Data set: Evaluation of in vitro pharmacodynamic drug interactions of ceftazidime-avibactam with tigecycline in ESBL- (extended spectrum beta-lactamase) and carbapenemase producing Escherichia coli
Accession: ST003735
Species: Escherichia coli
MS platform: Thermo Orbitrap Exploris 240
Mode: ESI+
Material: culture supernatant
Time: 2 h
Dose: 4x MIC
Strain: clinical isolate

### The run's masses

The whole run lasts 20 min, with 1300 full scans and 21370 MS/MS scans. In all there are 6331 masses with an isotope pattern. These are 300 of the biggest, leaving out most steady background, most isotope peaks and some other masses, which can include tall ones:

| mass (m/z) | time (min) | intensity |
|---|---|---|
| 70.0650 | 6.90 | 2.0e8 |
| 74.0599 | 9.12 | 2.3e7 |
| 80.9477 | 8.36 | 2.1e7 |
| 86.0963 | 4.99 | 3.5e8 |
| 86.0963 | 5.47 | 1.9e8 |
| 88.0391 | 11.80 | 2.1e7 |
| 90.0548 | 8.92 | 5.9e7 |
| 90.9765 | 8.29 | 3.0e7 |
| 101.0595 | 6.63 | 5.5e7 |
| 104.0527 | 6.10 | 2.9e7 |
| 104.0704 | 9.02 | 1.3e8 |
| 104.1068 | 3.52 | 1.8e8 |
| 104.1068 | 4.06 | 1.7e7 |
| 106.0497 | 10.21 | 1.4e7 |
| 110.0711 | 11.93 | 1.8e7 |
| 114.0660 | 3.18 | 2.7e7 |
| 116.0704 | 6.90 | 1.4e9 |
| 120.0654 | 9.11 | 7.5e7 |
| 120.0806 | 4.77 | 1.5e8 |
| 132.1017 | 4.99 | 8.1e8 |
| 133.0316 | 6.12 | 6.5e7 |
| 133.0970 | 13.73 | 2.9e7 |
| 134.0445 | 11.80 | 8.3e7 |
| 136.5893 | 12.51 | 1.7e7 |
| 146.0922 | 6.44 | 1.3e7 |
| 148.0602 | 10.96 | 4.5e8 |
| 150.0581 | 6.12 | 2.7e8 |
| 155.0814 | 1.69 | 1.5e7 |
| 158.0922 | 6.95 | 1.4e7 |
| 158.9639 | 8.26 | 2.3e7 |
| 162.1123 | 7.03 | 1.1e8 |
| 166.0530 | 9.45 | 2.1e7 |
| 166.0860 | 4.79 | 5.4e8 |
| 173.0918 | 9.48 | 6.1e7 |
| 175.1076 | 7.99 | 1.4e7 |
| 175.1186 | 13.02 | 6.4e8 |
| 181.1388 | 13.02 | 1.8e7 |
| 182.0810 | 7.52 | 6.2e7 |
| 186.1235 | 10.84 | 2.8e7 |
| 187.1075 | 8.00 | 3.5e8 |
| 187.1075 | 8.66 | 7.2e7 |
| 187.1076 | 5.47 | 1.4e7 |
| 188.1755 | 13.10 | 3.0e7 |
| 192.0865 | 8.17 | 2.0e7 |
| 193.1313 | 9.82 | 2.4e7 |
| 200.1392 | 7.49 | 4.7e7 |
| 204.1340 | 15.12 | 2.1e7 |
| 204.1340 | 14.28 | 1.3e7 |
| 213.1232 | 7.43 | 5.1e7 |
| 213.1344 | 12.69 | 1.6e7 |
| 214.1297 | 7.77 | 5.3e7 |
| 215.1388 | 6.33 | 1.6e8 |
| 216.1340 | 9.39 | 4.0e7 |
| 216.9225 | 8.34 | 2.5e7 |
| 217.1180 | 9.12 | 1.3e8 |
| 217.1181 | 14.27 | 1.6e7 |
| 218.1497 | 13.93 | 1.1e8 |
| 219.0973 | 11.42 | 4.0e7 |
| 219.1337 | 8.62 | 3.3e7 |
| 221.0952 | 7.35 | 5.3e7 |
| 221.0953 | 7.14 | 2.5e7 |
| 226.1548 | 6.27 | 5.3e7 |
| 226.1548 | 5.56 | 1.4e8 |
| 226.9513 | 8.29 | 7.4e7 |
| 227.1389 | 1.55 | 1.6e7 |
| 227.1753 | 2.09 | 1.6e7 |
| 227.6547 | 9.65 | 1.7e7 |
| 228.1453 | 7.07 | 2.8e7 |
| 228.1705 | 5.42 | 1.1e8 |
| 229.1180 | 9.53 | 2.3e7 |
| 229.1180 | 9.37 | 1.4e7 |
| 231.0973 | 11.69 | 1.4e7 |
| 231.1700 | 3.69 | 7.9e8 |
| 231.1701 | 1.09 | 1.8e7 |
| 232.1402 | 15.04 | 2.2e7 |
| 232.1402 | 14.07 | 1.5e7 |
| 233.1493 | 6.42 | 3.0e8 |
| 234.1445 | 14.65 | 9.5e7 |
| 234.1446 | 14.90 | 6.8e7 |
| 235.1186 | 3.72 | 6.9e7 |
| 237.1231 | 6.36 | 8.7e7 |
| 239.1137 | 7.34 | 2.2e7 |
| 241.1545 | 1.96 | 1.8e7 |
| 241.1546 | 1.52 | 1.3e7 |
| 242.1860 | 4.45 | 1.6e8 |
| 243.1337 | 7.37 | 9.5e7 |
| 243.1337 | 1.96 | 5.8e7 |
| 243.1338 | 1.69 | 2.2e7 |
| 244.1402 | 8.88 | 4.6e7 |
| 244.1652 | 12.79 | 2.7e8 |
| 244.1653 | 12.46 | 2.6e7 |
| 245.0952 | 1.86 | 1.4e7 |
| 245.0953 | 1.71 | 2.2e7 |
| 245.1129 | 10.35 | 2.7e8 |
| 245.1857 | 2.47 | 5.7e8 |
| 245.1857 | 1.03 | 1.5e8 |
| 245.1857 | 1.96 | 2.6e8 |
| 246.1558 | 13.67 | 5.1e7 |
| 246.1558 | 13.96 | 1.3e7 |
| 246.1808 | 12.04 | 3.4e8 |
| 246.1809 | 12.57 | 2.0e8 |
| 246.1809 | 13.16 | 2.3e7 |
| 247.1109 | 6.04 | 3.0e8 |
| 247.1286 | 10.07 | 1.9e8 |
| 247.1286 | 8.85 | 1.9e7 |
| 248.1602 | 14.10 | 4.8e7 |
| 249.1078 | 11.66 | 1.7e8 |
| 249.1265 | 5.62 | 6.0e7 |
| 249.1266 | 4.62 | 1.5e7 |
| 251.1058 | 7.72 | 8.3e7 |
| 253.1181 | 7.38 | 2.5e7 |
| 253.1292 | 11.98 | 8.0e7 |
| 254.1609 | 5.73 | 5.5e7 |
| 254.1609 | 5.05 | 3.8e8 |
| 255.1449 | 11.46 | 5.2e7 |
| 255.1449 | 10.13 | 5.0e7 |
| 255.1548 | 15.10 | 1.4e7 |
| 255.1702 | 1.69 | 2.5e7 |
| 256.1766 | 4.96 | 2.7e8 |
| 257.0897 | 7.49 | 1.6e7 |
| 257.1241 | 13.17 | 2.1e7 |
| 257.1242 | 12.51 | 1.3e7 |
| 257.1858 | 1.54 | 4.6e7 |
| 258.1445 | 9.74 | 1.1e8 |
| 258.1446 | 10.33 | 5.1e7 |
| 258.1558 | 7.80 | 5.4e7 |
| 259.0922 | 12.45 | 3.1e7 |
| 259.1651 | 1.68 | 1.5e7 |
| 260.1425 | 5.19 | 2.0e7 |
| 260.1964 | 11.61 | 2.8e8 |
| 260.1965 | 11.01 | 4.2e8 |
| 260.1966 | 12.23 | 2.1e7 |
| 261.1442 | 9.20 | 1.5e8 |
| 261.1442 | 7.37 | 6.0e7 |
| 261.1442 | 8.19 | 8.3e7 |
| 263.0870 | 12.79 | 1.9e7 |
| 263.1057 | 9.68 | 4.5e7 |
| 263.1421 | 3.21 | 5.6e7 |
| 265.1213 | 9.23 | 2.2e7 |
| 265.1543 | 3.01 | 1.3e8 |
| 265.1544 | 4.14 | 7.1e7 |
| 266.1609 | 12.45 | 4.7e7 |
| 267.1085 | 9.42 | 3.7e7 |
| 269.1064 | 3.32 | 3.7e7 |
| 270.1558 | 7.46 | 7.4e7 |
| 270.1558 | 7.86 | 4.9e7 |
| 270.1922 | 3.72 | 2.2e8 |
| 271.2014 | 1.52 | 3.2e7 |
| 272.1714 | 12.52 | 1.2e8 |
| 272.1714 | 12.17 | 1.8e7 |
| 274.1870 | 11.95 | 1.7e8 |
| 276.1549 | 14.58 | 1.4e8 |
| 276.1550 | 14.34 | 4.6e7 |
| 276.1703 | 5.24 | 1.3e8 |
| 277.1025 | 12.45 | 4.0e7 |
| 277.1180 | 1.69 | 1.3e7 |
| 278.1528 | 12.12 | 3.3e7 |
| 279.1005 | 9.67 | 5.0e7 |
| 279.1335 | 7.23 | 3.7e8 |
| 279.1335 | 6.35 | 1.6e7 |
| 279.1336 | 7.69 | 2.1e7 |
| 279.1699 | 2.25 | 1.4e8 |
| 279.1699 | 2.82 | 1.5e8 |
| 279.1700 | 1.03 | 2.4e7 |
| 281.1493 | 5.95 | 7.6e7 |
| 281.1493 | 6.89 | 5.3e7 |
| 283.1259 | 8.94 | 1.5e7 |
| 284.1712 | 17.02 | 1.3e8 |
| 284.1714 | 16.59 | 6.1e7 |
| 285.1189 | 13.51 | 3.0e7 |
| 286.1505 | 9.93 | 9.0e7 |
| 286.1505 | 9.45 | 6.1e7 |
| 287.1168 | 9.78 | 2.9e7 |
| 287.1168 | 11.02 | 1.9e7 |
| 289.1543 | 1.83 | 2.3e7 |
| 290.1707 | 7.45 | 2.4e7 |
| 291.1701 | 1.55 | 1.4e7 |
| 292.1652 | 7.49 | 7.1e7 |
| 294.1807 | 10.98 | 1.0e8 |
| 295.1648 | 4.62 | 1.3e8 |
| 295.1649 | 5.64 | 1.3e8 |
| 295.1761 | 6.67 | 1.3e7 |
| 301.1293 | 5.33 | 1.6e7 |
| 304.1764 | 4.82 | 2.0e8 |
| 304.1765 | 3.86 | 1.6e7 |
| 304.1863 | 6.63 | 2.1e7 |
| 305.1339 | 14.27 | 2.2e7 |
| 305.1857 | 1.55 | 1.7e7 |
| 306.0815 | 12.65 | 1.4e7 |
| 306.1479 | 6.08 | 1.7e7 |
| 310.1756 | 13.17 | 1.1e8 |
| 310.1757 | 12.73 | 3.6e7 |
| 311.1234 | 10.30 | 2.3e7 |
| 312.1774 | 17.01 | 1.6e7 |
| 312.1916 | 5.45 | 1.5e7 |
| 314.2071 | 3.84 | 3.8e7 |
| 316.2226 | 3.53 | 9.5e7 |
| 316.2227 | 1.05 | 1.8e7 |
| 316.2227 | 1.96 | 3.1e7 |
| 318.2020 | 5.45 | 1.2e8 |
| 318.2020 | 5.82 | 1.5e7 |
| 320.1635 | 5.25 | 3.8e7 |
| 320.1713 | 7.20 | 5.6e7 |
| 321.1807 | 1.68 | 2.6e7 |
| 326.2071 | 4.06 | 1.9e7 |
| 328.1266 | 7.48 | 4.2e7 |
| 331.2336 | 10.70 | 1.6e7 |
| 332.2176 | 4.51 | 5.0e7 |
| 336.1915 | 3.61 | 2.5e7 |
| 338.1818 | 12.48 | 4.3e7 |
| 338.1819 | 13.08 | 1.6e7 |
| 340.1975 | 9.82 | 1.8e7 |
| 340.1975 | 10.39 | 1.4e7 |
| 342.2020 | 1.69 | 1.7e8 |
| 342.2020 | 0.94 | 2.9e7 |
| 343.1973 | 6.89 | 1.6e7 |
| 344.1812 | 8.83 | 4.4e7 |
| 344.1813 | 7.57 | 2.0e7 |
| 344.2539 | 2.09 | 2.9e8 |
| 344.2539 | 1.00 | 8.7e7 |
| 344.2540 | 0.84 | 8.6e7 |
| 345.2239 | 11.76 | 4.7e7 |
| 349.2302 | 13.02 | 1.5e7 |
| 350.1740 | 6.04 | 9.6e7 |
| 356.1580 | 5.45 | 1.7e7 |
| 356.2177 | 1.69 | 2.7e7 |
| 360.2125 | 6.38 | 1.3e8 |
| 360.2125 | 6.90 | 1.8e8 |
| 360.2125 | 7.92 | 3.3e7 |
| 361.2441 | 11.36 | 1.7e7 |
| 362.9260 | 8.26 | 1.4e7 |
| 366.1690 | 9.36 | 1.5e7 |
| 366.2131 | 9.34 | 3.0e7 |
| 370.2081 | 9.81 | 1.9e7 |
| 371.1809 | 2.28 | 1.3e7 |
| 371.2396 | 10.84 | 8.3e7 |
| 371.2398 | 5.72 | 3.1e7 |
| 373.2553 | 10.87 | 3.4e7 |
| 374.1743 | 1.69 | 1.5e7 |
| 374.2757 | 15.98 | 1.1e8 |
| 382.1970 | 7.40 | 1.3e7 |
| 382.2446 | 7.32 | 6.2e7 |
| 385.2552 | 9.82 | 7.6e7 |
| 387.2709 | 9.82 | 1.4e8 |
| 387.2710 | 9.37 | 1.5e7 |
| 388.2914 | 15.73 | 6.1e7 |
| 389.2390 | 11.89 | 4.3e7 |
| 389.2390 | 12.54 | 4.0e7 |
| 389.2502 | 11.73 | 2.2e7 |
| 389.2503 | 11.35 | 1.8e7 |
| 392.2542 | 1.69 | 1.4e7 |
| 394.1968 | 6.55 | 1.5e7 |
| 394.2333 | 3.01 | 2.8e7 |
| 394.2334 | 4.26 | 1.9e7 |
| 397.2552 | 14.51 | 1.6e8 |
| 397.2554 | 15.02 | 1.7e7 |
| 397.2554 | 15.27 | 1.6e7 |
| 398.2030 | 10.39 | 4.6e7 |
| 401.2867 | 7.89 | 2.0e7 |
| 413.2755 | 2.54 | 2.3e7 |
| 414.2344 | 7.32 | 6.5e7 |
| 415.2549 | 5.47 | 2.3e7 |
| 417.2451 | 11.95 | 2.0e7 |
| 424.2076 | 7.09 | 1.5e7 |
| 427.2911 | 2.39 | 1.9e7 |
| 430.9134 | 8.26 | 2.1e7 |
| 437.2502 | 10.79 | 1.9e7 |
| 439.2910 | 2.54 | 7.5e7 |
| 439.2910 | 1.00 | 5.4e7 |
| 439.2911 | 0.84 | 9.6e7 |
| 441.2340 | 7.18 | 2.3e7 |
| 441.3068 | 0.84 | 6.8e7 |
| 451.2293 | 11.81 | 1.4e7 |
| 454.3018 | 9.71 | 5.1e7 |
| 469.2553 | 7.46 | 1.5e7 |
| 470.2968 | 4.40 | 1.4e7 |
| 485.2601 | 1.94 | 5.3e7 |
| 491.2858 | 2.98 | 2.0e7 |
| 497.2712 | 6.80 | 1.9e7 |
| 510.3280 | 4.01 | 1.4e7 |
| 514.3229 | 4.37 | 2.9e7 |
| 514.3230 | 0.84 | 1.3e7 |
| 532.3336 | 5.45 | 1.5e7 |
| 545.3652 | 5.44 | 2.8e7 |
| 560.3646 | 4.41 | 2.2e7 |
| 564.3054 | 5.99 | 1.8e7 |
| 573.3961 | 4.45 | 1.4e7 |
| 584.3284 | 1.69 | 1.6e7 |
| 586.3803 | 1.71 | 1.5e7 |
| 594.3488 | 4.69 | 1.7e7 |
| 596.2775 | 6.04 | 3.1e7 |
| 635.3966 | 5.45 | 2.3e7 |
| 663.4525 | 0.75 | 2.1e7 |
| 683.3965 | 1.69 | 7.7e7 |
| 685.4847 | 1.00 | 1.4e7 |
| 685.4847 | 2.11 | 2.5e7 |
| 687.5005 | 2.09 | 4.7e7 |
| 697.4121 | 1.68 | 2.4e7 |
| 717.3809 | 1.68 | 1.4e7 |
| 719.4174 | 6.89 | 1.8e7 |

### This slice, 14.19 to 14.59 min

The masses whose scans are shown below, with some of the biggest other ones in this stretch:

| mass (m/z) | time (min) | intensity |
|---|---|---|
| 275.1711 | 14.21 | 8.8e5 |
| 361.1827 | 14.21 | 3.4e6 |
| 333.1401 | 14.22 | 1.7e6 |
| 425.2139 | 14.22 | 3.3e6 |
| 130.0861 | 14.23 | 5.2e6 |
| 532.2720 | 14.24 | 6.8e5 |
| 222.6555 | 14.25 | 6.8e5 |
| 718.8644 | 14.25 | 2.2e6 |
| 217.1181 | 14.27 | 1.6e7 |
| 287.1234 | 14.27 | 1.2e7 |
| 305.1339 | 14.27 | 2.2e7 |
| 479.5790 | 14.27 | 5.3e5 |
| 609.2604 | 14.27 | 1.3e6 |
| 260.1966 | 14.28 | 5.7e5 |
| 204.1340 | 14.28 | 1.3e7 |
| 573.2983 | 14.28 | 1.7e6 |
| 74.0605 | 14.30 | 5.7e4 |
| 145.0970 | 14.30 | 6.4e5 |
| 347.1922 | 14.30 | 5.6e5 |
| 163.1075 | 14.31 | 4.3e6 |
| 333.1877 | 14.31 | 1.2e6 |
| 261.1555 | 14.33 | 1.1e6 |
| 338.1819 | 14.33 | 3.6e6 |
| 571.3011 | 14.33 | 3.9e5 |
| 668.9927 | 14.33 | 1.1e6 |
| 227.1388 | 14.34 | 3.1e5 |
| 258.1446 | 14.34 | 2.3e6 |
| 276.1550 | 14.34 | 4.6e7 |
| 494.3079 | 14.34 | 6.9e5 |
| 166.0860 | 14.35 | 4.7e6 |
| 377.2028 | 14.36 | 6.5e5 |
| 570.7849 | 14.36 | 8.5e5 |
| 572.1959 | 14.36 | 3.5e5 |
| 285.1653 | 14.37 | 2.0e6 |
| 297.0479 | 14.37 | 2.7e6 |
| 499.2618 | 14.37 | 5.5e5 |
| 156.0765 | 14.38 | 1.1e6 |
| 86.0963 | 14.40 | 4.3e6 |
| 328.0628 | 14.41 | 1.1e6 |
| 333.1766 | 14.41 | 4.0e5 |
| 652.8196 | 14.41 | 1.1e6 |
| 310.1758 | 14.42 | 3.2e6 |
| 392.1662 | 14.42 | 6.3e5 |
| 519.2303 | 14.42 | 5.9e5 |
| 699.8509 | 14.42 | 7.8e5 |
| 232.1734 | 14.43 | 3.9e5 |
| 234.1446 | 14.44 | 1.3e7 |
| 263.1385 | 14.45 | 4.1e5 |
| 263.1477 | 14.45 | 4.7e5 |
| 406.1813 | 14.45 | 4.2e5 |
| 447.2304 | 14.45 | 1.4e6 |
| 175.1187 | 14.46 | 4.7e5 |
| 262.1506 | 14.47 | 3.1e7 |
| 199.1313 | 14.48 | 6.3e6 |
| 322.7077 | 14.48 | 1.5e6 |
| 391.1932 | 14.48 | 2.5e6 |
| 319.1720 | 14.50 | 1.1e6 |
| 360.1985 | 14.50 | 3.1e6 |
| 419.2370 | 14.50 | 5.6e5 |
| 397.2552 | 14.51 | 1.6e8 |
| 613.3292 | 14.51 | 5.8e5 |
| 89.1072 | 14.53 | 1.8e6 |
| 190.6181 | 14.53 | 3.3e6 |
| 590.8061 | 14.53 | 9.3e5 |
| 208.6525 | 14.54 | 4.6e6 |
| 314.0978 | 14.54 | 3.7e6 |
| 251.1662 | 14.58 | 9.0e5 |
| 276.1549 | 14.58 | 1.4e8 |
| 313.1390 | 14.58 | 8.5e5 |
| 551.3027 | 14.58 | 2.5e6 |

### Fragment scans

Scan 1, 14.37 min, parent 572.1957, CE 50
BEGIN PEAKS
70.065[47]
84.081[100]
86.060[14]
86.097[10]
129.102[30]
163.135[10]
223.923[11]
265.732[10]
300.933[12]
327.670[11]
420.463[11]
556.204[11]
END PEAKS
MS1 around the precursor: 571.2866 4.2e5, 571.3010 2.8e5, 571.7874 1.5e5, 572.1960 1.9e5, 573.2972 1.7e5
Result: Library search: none. No formula scored well. Small ions: 129.102 C6H13N2O+, 86.060 C4H8NO+, 84.081 C5H10N+, 70.065 C4H8N+. Often a marker: 84.081 (lysine or pipecolate immonium), 70.065 (proline immonium); isomers are possible. The spectrum may be mixed.

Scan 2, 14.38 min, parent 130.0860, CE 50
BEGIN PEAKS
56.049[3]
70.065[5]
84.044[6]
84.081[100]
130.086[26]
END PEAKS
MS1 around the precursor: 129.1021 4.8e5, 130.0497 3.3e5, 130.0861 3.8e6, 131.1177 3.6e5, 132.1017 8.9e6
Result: The ion is C6H12NO2+. Likely class: Carboxylic acids and derivatives. May be an in-source fragment.
Annotated peaks:
130.086 = C6H12NO2+ precursor
84.081 = C5H10N+ (CH2O2 lost)
84.044 = C4H6NO+ (C2H6O lost)
70.065 = C4H8N+ (C2H4O2 lost)

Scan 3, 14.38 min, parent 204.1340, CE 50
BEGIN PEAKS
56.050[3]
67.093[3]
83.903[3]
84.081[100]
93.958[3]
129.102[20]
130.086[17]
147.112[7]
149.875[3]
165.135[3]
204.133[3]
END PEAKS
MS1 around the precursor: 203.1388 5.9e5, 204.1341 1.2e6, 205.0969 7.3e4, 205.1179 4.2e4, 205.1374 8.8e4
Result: Ion C8H18N3O3+, likely [M+H]+ of C8H17N3O3; structure open.
Possible structures for C8H17N3O3 [M+H]+ (probability):
GK dipeptide, NCCCCC(NC(=O)CN)C(=O)O, p=0.51
lysylglycine, NCCCCC(N)C(=O)NCC(=O)O, p=0.10
none of these, p=0.39
Annotated peaks:
204.133 = C8H18N3O3+ precursor
147.112 = C6H15N2O2+ (C2H3NO lost)
130.086 = C6H12NO2+ (C2H6N2O lost)
129.102 = C6H13N2O+ (C2H5NO2 lost)
84.081 = C5H10N+ (C3H8N2O3 lost)

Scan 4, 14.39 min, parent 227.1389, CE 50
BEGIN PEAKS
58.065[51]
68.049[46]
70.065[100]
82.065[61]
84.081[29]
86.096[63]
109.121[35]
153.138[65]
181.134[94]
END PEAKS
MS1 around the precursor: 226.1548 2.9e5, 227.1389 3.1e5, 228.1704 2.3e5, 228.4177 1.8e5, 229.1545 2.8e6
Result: Ion C11H19N2O3+, likely [M+H]+ of C11H18N2O3; structure open.
Possible structures for C11H18N2O3 [M+H]+ (probability):
cyclo(L-Leu-L-4-Hyp), CC(C)CC1NC(=O)C2CC(O)CN2C1=O, p=0.12
CC(C)CC1NC(=O)C2C(O)CCN2C1=O, p=0.10
CCC(C)C1NC(=O)C2C(O)CCN2C1=O, p=0.07
CCC(C)C1NC(=O)C2CCC(O)N2C1=O, p=0.04
Staphyloamide A, CCC(C)C1NC(=O)C2(O)CCCN2C1=O, p=0.04
none of these, p=0.63
Annotated peaks:
181.134 = C10H17N2O+ (CH2O2 lost)
153.138 = C9H17N2+ (C2H2O3 lost)
86.096 = C5H12N+ (C6H7NO3 lost)
84.081 = C5H10N+ (C6H9NO3 lost)
82.065 = C5H8N+ (C6H11NO3 lost)
70.065 = C4H8N+ (C7H11NO3 lost)
68.049 = C4H6N+ (C7H13NO3 lost)
58.065 = C3H8N+ (C8H11NO3 lost)

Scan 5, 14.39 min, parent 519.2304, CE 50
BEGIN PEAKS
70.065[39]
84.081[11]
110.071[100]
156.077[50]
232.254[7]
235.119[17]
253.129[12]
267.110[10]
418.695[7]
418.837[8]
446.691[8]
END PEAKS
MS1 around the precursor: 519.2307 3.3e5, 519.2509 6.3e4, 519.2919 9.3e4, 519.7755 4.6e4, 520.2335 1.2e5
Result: Ion C22H31N8O7+, likely [M+H]+ of C22H30N8O7; structure open. Likely class: Carboxylic acids and derivatives.
Possible structures for C22H30N8O7 [M+H]+ (probability):
NC(Cc1cnc[nH]1)C(=O)NC(CCC(=O)O)C(=O)N1CCCC1C(=O)NC(Cc1cnc[nH]1)C(=O)O (in silico), p=0.08
NC(CCC(=O)O)C(=O)NC(Cc1cnc[nH]1)C(=O)N1CCCC1C(=O)NC(Cc1cnc[nH]1)C(=O)O (in silico), p=0.05
NC(CCC(=O)NC(Cc1cnc[nH]1)C(=O)N1CCCC1C(=O)NC(Cc1cnc[nH]1)C(=O)O)C(=O)O (in silico), p=0.03
none of these, p=0.84
Annotated peaks:
267.110 = C12H11N8+
235.119 = C11H15N4O2+
156.077 = C6H10N3O2+
110.071 = C5H8N3+
84.081 = C5H10N+
70.065 = C4H8N+

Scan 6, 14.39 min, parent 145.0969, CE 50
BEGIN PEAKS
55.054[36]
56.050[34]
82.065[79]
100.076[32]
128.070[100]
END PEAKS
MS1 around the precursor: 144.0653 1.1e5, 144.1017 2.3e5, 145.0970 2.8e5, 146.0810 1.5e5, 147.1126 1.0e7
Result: The ion is C6H13N2O2+.
Possible structures (probability):
6-aminopiperidine-2-carboxylic acid, NC1CCCC(C(=O)O)N1 as [M+H]+, p=0.36
5-hydroxylysine, NCC(O)CCC(N)C(=O)O as [M+H-H2O]+, p=0.18
5-(aminomethyl)pyrrolidine-2-carboxylic acid, NCC1CCC(C(=O)O)N1 as [M+H]+, p=0.05
none of these, p=0.41
Annotated peaks:
128.070 = C6H10NO2+ (NH3 lost)
100.076 = C5H10NO+ (CH3NO lost)
82.065 = C5H8N+ (CH5NO2 lost)
56.050 = C3H6N+ (C3H7NO2 lost)
55.054 = C4H7+ (C2H6N2O2 lost)

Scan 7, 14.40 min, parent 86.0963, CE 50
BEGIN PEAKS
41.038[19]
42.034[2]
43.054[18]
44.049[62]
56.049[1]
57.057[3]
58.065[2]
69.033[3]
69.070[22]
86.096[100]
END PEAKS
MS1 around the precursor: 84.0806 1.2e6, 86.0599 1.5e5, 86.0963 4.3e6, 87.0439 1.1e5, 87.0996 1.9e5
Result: The ion is C5H12N+. May be an in-source fragment.
Annotated peaks:
86.096 = C5H12N+ precursor
69.070 = C5H9+ (NH3 lost)
44.049 = C2H6N+ (C3H6 lost)
43.054 = C3H7+ (C2H5N lost)
41.038 = C3H5+ (C2H7N lost)

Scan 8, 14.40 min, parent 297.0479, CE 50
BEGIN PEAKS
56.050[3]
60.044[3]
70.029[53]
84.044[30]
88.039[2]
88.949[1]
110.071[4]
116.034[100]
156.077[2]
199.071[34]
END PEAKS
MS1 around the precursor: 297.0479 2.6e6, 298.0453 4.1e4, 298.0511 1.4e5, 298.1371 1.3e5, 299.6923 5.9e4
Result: Ion formula probably C8H14N2O8P+.
Possible structures for C8H13N2O8P [M+H]+ (probability):
O=C1CCC(C(=O)NC(COP(=O)(O)O)C(=O)O)N1 (in silico), p=0.16
none of these, p=0.84
Annotated peaks:
199.071 = C8H11N2O4+ (H3PO4 lost)
116.034 = C4H6NO3+ (C4H8NO5P lost)
84.044 = C4H6NO+
70.029 = C3H4NO+

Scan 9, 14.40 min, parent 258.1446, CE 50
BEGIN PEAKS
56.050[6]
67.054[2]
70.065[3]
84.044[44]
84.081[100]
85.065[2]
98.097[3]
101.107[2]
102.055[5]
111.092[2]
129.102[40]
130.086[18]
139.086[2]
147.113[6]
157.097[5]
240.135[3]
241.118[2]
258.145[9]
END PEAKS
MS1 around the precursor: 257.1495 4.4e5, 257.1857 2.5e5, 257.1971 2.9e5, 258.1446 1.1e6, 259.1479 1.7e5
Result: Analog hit: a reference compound | NC(CCCCNC(=O)CCC(N)C(=O)O)C(=O)O | [M+H]+ | delta -18.0106 | -H2O. Ion formula C11H20N3O4+. Treat the relationship as a lead only.
Annotated peaks:
258.145 = C11H20N3O4+ precursor
241.118 = C11H17N2O4+ (NH3 lost)
240.135 = C11H18N3O3+ (H2O lost)
147.113 = C6H15N2O2+ (C5H5NO2 lost)
130.086 = C6H12NO2+ (C5H8N2O2 lost)
129.102 = C6H13N2O+ (C5H7NO3 lost)
111.092 = C6H11N2+ (C5H9NO4 lost)
102.055 = C4H8NO2+ (C7H12N2O2 lost)
101.107 = C5H13N2+ (C6H7NO4 lost)
84.081 = C5H10N+ (C6H10N2O4 lost)
84.044 = C4H6NO+ (C7H14N2O3 lost)
70.065 = C4H8N+ (C7H12N2O4 lost)
56.050 = C3H6N+

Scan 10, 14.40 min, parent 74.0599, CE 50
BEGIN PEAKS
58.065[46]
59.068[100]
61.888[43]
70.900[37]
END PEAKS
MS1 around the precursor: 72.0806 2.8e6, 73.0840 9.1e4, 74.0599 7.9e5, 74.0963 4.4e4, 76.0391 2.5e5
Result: The ion is C3H8NO+. This scan alone may not settle the call. Much of the strong signal is not assigned to this ion.

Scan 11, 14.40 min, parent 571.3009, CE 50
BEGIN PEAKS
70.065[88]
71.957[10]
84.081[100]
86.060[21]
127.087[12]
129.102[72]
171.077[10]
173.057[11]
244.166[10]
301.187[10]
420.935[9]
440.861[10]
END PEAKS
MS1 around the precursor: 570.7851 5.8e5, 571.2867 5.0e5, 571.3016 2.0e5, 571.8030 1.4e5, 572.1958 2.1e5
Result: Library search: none. No formula scored well. Small ions: 129.102 C6H13N2O+, 127.087 C6H11N2O+, 86.060 C4H8NO+, 84.081 C5H10N+, 70.065 C4H8N+. Often a marker: 84.081 (lysine or pipecolate immonium), 70.065 (proline immonium); isomers are possible. The spectrum may be mixed.

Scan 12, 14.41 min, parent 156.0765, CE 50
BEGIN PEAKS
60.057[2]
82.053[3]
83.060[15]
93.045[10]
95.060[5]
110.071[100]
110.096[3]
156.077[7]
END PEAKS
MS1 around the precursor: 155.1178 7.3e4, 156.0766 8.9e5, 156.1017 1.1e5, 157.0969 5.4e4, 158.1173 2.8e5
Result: [M+H]+, C6H9N3O2, C(c1cnc[nH]1)C(N)C(=O)O, histidine [level 2].
Annotated peaks:
156.077 = C6H10N3O2+ precursor
110.071 = C5H8N3+ histidine immonium
95.060 = C5H7N2+ (CH3NO2 lost)
93.045 = C5H5N2+ (CH5NO2 lost)
83.060 = C4H7N2+ (*Cc1cnc[nH]1)

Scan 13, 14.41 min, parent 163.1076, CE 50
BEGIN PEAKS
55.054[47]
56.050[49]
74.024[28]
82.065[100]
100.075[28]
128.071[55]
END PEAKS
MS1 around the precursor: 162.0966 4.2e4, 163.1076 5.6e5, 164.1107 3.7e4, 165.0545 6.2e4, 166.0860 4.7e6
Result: [M+H]+, C6H14N2O3, NCC(O)CCC(N)C(=O)O, 5-hydroxylysine [level 2].
Annotated peaks:
128.071 = C6H10NO2+ (H2O + NH3 lost)
100.075 = C5H10NO+ (CH5NO2 lost)
82.065 = C5H8N+
74.024 = C2H4NO2+ (C4H11NO lost)
56.050 = C3H6N+ (C3H9NO3 lost)
55.054 = C4H7+ (C2H8N2O3 lost)

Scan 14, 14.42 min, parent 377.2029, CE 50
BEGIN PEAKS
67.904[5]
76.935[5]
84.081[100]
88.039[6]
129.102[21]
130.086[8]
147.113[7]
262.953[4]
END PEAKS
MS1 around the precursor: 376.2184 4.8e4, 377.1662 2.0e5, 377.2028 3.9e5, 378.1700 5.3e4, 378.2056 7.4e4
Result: Ion C15H29N4O7+, likely [M+H]+ of C15H28N4O7; structure open.
Annotated peaks:
147.113 = C6H15N2O2+
130.086 = C6H12NO2+
129.102 = C6H13N2O+
88.039 = C3H6NO2+
84.081 = C5H10N+

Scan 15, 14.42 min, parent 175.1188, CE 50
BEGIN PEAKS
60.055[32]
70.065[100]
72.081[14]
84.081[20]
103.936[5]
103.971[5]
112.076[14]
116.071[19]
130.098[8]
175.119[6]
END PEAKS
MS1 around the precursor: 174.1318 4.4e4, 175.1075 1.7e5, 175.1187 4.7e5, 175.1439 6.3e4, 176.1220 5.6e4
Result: Putatively Arginine (C6H14N4O2, [M+H]+): C(CCNC(=N)N)C(N)C(=O)O Isomers are not excluded.
Annotated peaks:
175.119 = C6H15N4O2+ precursor
130.098 = C5H12N3O+ (CH3NO lost)
116.071 = C5H10NO2+ (*CCCC(N)C(=O)O)
72.081 = C4H10N+ (C2H5N3O2 lost)
70.065 = C4H8N+ (C2H7N3O2 lost)

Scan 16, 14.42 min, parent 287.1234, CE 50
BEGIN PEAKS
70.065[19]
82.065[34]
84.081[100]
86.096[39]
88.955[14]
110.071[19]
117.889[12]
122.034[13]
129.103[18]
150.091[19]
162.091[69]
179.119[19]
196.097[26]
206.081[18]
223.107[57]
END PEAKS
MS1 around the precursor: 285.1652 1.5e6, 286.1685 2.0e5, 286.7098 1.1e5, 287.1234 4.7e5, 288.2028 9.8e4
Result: Ion formula probably C12H19N2O6+.
Annotated peaks:
223.107 = C11H15N2O3+ (CH2O2 + H2O lost)
206.081 = C11H12NO3+
196.097 = C10H14NO3+ (C2H5NO3 lost)
179.119 = C10H15N2O+ (C2H4O5 lost)
162.091 = C10H12NO+ (C2H7NO5 lost)
150.091 = C9H12NO+ (C3H7NO5 lost)
86.096 = C5H12N+
84.081 = C5H10N+
82.065 = C5H8N+
70.065 = C4H8N+

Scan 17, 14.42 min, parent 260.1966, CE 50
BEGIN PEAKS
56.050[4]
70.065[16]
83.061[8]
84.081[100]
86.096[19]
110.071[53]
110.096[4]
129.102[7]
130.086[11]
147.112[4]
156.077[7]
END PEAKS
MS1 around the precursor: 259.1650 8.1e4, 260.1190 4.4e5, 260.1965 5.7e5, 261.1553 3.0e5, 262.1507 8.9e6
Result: The ion is C12H26N3O3+. May be an in-source fragment.
Annotated peaks:
130.086 = C6H12NO2+ (C6H14N2O lost)
129.102 = C6H13N2O+ (C6H13NO2 lost)
110.096 = C7H12N+ (C5H14N2O3 lost)
110.071 = C5H8N3+
86.096 = C5H12N+ (C7H14N2O3 lost)
84.081 = C5H10N+ (C7H16N2O3 lost)
83.061 = C4H7N2+ (C8H19NO3 lost)
70.065 = C4H8N+ (C8H18N2O3 lost)
56.050 = C3H6N+

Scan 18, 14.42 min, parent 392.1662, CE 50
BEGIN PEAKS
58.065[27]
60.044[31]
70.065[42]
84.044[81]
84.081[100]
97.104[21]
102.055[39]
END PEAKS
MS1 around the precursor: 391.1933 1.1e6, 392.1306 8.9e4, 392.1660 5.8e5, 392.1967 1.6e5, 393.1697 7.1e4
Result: Ion formula probably C15H26N3O9+.
Annotated peaks:
102.055 = C4H8NO2+
84.081 = C5H10N+
84.044 = C4H6NO+
70.065 = C4H8N+
60.044 = C2H6NO+
58.065 = C3H8N+

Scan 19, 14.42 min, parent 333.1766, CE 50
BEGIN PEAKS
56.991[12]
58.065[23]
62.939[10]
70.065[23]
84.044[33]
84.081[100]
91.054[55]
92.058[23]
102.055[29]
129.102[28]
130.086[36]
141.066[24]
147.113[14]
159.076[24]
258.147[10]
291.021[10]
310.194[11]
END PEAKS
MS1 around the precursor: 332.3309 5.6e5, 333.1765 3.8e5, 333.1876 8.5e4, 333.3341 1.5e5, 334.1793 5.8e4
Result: Ion C13H25N4O6+, likely [M+H]+ of C13H24N4O6; structure open.
Annotated peaks:
159.076 = C6H11N2O3+ (C7H14N2O3 lost)
147.113 = C6H15N2O2+ (C7H10N2O4 lost)
141.066 = C6H9N2O2+ (C7H16N2O4 lost)
130.086 = C6H12NO2+
129.102 = C6H13N2O+
102.055 = C4H8NO2+
91.054 = C7H7+
84.081 = C5H10N+
84.044 = C4H6NO+
70.065 = C4H8N+
58.065 = C3H8N+

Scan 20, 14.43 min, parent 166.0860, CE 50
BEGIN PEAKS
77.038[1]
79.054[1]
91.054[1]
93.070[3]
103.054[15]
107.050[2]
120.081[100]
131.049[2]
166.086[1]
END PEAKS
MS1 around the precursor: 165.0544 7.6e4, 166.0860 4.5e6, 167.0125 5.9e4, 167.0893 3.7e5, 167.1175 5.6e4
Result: C9H11NO2, seen as [M+H]+. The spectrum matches Phenylalanine, NC(Cc1ccccc1)C(=O)O (MSI level 2).
Annotated peaks:
166.086 = C9H12NO2+ precursor
131.049 = C9H7O+ (H2O + NH3 lost)
120.081 = C8H10N+ (CH2O2 lost)
107.050 = C7H7O+ (C2H5NO lost)
103.054 = C8H7+ (CH5NO2 lost)
93.070 = C7H9+ (C2H3NO2 lost)
91.054 = C7H7+ (C2H5NO2 lost)
79.054 = C6H7+ (C3H5NO2 lost)

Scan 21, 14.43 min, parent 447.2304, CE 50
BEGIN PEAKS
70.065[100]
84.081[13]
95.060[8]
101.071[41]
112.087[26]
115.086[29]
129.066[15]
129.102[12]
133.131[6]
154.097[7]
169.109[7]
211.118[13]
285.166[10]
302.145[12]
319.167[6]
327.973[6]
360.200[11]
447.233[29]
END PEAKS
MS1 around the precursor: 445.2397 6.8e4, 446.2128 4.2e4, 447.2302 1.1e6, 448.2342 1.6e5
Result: Ion C16H31N8O7+, likely [M+H]+ of C16H30N8O7; structure open.
Annotated peaks:
447.233 = C16H31N8O7+ precursor
302.145 = C11H20N5O5+ (C5H11N3O2 lost)
169.109 = C7H13N4O+
154.097 = C7H12N3O+
129.102 = C6H13N2O+
129.066 = C5H9N2O2+
115.086 = C5H11N2O+
112.087 = C5H10N3+
101.071 = C4H9N2O+
95.060 = C5H7N2+
84.081 = C5H10N+
70.065 = C4H8N+

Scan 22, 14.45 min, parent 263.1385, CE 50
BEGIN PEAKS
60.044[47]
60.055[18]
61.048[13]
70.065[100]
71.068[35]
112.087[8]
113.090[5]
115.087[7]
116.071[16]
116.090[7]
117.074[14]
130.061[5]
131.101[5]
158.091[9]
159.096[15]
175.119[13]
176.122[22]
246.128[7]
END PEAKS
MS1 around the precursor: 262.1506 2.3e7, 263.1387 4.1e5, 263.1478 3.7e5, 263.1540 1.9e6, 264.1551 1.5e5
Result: Ion C14H19N2O3+, likely [M+H]+ of C14H18N2O3; structure open. This scan alone may not settle the call. The spectrum may be mixed.
Possible structures for C14H18N2O3 [M+H]+ (probability):
Prolylyphenylalanine, O=C(O)C(Cc1ccccc1)NC(=O)C1CCCN1, p=0.29
none of these, p=0.71
Annotated peaks:
116.071 = C5H10NO2+ (C9H9NO lost)
115.087 = C5H11N2O+ (C9H8O2 lost)
70.065 = C4H8N+ (C10H11NO3 lost)
60.044 = C2H6NO+

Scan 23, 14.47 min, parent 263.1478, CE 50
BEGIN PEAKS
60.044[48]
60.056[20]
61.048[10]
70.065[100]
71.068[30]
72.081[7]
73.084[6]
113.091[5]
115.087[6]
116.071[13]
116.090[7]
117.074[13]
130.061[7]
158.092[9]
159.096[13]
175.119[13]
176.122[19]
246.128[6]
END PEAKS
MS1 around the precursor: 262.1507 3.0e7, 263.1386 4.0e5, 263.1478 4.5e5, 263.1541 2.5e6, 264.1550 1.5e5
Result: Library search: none. No formula scored well. Small ions: 158.092 C6H12N3O2+, 116.071 C5H10NO2+, 115.087 C5H11N2O+, 72.081 C4H10N+, 70.065 C4H8N+, 60.044 C2H6NO+. Often a marker: 70.065 (proline immonium); isomers are possible. The spectrum may be mixed.

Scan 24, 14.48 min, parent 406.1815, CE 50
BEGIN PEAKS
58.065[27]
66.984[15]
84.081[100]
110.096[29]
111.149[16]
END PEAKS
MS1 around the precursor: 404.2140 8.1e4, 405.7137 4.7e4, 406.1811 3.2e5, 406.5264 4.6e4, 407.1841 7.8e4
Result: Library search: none. Ranked ion formulas (unconfirmed): C16H28N3O9+ 0.76. Under C16H28N3O9+: peaks explained: 110.096 C7H12N+, 84.081 C5H10N+, 58.065 C3H8N+.

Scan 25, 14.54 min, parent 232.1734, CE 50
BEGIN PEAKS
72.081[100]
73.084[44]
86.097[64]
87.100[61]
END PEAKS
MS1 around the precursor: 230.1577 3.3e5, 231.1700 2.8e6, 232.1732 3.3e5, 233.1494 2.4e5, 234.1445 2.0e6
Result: Tentatively ValylIsoleucine, CCC(C)C(NC(=O)C(N)C(C)C)C(=O)O or a related isomer (C11H22N2O3, [M+H]+). The selected precursor is its M+1 isotope peak.

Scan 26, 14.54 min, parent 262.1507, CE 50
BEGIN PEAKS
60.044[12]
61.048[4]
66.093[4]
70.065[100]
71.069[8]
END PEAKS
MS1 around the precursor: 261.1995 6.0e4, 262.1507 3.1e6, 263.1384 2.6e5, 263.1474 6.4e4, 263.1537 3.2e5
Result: Ion formula probably C9H20N5O4+.
Annotated peaks:
70.065 = C4H8N+ (C5H12N4O4 lost)
60.044 = C2H6NO+

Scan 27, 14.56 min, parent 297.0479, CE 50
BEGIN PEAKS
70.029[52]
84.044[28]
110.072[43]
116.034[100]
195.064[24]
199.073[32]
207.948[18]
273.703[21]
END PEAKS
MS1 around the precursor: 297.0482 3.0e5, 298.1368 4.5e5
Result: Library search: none. No formula scored well. Small ions: 116.034 C4H6NO3+, 84.044 C4H6NO+, 70.029 C3H4NO+. Often a marker: 84.044 (glutamate or glutamine fragment); isomers are possible.

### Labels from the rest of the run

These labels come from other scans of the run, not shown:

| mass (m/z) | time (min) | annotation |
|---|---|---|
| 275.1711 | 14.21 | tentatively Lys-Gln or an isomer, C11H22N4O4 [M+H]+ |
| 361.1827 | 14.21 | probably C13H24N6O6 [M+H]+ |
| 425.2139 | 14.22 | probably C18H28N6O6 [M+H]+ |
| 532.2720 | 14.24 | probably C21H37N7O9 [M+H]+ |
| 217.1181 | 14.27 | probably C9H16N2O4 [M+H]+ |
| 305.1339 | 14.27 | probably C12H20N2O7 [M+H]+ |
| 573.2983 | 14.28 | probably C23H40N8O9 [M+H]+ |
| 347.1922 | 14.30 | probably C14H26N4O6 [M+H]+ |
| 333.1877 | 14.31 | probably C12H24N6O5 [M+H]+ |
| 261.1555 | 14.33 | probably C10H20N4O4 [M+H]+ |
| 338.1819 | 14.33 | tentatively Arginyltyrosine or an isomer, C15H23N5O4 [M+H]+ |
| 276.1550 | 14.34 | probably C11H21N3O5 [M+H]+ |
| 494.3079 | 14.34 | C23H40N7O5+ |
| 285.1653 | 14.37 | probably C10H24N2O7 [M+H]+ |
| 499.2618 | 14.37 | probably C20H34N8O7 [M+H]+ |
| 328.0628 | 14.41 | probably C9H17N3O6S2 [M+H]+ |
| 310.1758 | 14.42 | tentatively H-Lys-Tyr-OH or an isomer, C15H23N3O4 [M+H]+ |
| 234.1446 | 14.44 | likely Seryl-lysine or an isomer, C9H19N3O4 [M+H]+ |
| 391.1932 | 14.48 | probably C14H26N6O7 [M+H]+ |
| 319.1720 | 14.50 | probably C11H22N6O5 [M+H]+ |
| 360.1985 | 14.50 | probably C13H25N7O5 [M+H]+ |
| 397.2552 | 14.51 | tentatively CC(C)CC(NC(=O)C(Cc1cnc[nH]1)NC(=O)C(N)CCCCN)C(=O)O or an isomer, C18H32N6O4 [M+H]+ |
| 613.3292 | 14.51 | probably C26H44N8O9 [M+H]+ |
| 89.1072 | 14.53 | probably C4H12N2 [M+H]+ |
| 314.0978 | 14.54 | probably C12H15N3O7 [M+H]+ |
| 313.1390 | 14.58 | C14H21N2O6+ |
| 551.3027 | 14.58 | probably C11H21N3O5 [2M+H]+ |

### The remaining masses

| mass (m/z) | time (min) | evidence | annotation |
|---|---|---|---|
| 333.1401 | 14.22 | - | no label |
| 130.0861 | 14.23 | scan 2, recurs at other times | C6H12NO2+ (perhaps background, or a peak's tail) |
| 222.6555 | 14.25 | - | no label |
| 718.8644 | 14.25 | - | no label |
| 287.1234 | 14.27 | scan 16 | tentatively C12H19N2O6+ |
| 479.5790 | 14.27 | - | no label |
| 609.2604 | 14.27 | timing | probably [2M+H]+ of the molecule that gives 305.1339 (C12H20N2O7) |
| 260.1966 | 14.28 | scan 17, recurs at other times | C12H26N3O3+ (perhaps background, or a peak's tail) |
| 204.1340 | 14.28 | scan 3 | probably C8H17N3O3 [M+H]+ |
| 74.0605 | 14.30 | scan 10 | probably C3H8NO+ (the spectrum may be mixed) |
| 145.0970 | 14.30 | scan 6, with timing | probably [M+H-H2O]+ of the molecule that gives 163.1075 (putatively 5-hydroxylysine) |
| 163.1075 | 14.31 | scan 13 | putatively 5-hydroxylysine, C6H14N2O3 [M+H]+ |
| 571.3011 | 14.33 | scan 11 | no label |
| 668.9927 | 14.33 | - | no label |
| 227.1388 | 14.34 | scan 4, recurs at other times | probably C11H18N2O3 [M+H]+ (perhaps background, or a peak's tail) |
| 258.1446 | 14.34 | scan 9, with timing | probably [M+H-H2O]+ of the molecule that gives 276.1550 (C11H21N3O5) |
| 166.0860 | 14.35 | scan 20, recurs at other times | putatively Phenylalanine, C9H11NO2 [M+H]+ (perhaps background, or a peak's tail) |
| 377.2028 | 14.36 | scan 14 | probably C15H28N4O7 [M+H]+ |
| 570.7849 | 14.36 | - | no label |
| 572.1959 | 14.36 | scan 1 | no label |
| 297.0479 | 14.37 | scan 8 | tentatively C8H14N2O8P+ |
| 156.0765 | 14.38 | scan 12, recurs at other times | putatively histidine, C6H9N3O2 [M+H]+ (perhaps background, or a peak's tail) |
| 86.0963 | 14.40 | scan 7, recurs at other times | C5H12N+ (perhaps background, or a peak's tail) |
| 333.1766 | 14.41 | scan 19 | probably C13H24N4O6 [M+H]+ |
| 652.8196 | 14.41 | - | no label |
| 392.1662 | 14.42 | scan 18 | tentatively C15H26N3O9+ |
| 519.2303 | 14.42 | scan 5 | probably C22H30N8O7 [M+H]+ |
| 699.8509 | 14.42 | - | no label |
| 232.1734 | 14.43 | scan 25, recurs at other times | perhaps an isotope peak of C11H23N2O3+ (perhaps background, or a peak's tail) |
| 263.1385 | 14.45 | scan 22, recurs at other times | probably C14H18N2O3 [M+H]+ (the spectrum may be mixed) (perhaps background, or a peak's tail) |
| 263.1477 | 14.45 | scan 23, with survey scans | probably an isotope peak of 262.1506 |
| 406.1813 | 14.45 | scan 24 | no label |
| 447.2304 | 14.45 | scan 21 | probably C16H30N8O7 [M+H]+ |
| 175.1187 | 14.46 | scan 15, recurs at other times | putatively Arginine, C6H14N4O2 [M+H]+ (perhaps background, or a peak's tail) |
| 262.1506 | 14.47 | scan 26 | tentatively C9H20N5O4+ |
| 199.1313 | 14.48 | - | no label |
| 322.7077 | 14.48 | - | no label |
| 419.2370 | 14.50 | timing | probably [M+Na]+ of the molecule that gives 397.2552 (C18H32N6O4) |
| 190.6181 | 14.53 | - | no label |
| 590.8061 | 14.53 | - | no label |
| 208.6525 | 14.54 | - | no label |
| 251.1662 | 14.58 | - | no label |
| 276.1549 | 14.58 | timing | probably [M+H]+ of the molecule that gives 551.3027 (C11H21N3O5) |

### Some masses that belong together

- At 14.27 min, 2 masses probably come from one molecule, C12H20N2O7: 305.1339 [M+H]+ and 609.2604 [2M+H]+.
- At 14.31 min, 2 masses probably come from one molecule, putatively 5-hydroxylysine (C6H14N2O3): 163.1075 [M+H]+ and 145.0970 [M+H-H2O]+.
- At 14.34 min, 2 masses probably come from one molecule, C11H21N3O5: 276.1550 [M+H]+ and 258.1446 [M+H-H2O]+.
- At 14.51 min, 2 masses probably come from one molecule, tentatively CC(C)CC(NC(=O)C(Cc1cnc[nH]1)NC(=O)C(N)CCCCN)C(=O)O or an isomer (C18H32N6O4): 397.2552 [M+H]+ and 419.2370 [M+Na]+.
- At 14.58 min, 2 masses probably come from one molecule, C11H21N3O5: 551.3027 [2M+H]+ and 276.1549 [M+H]+.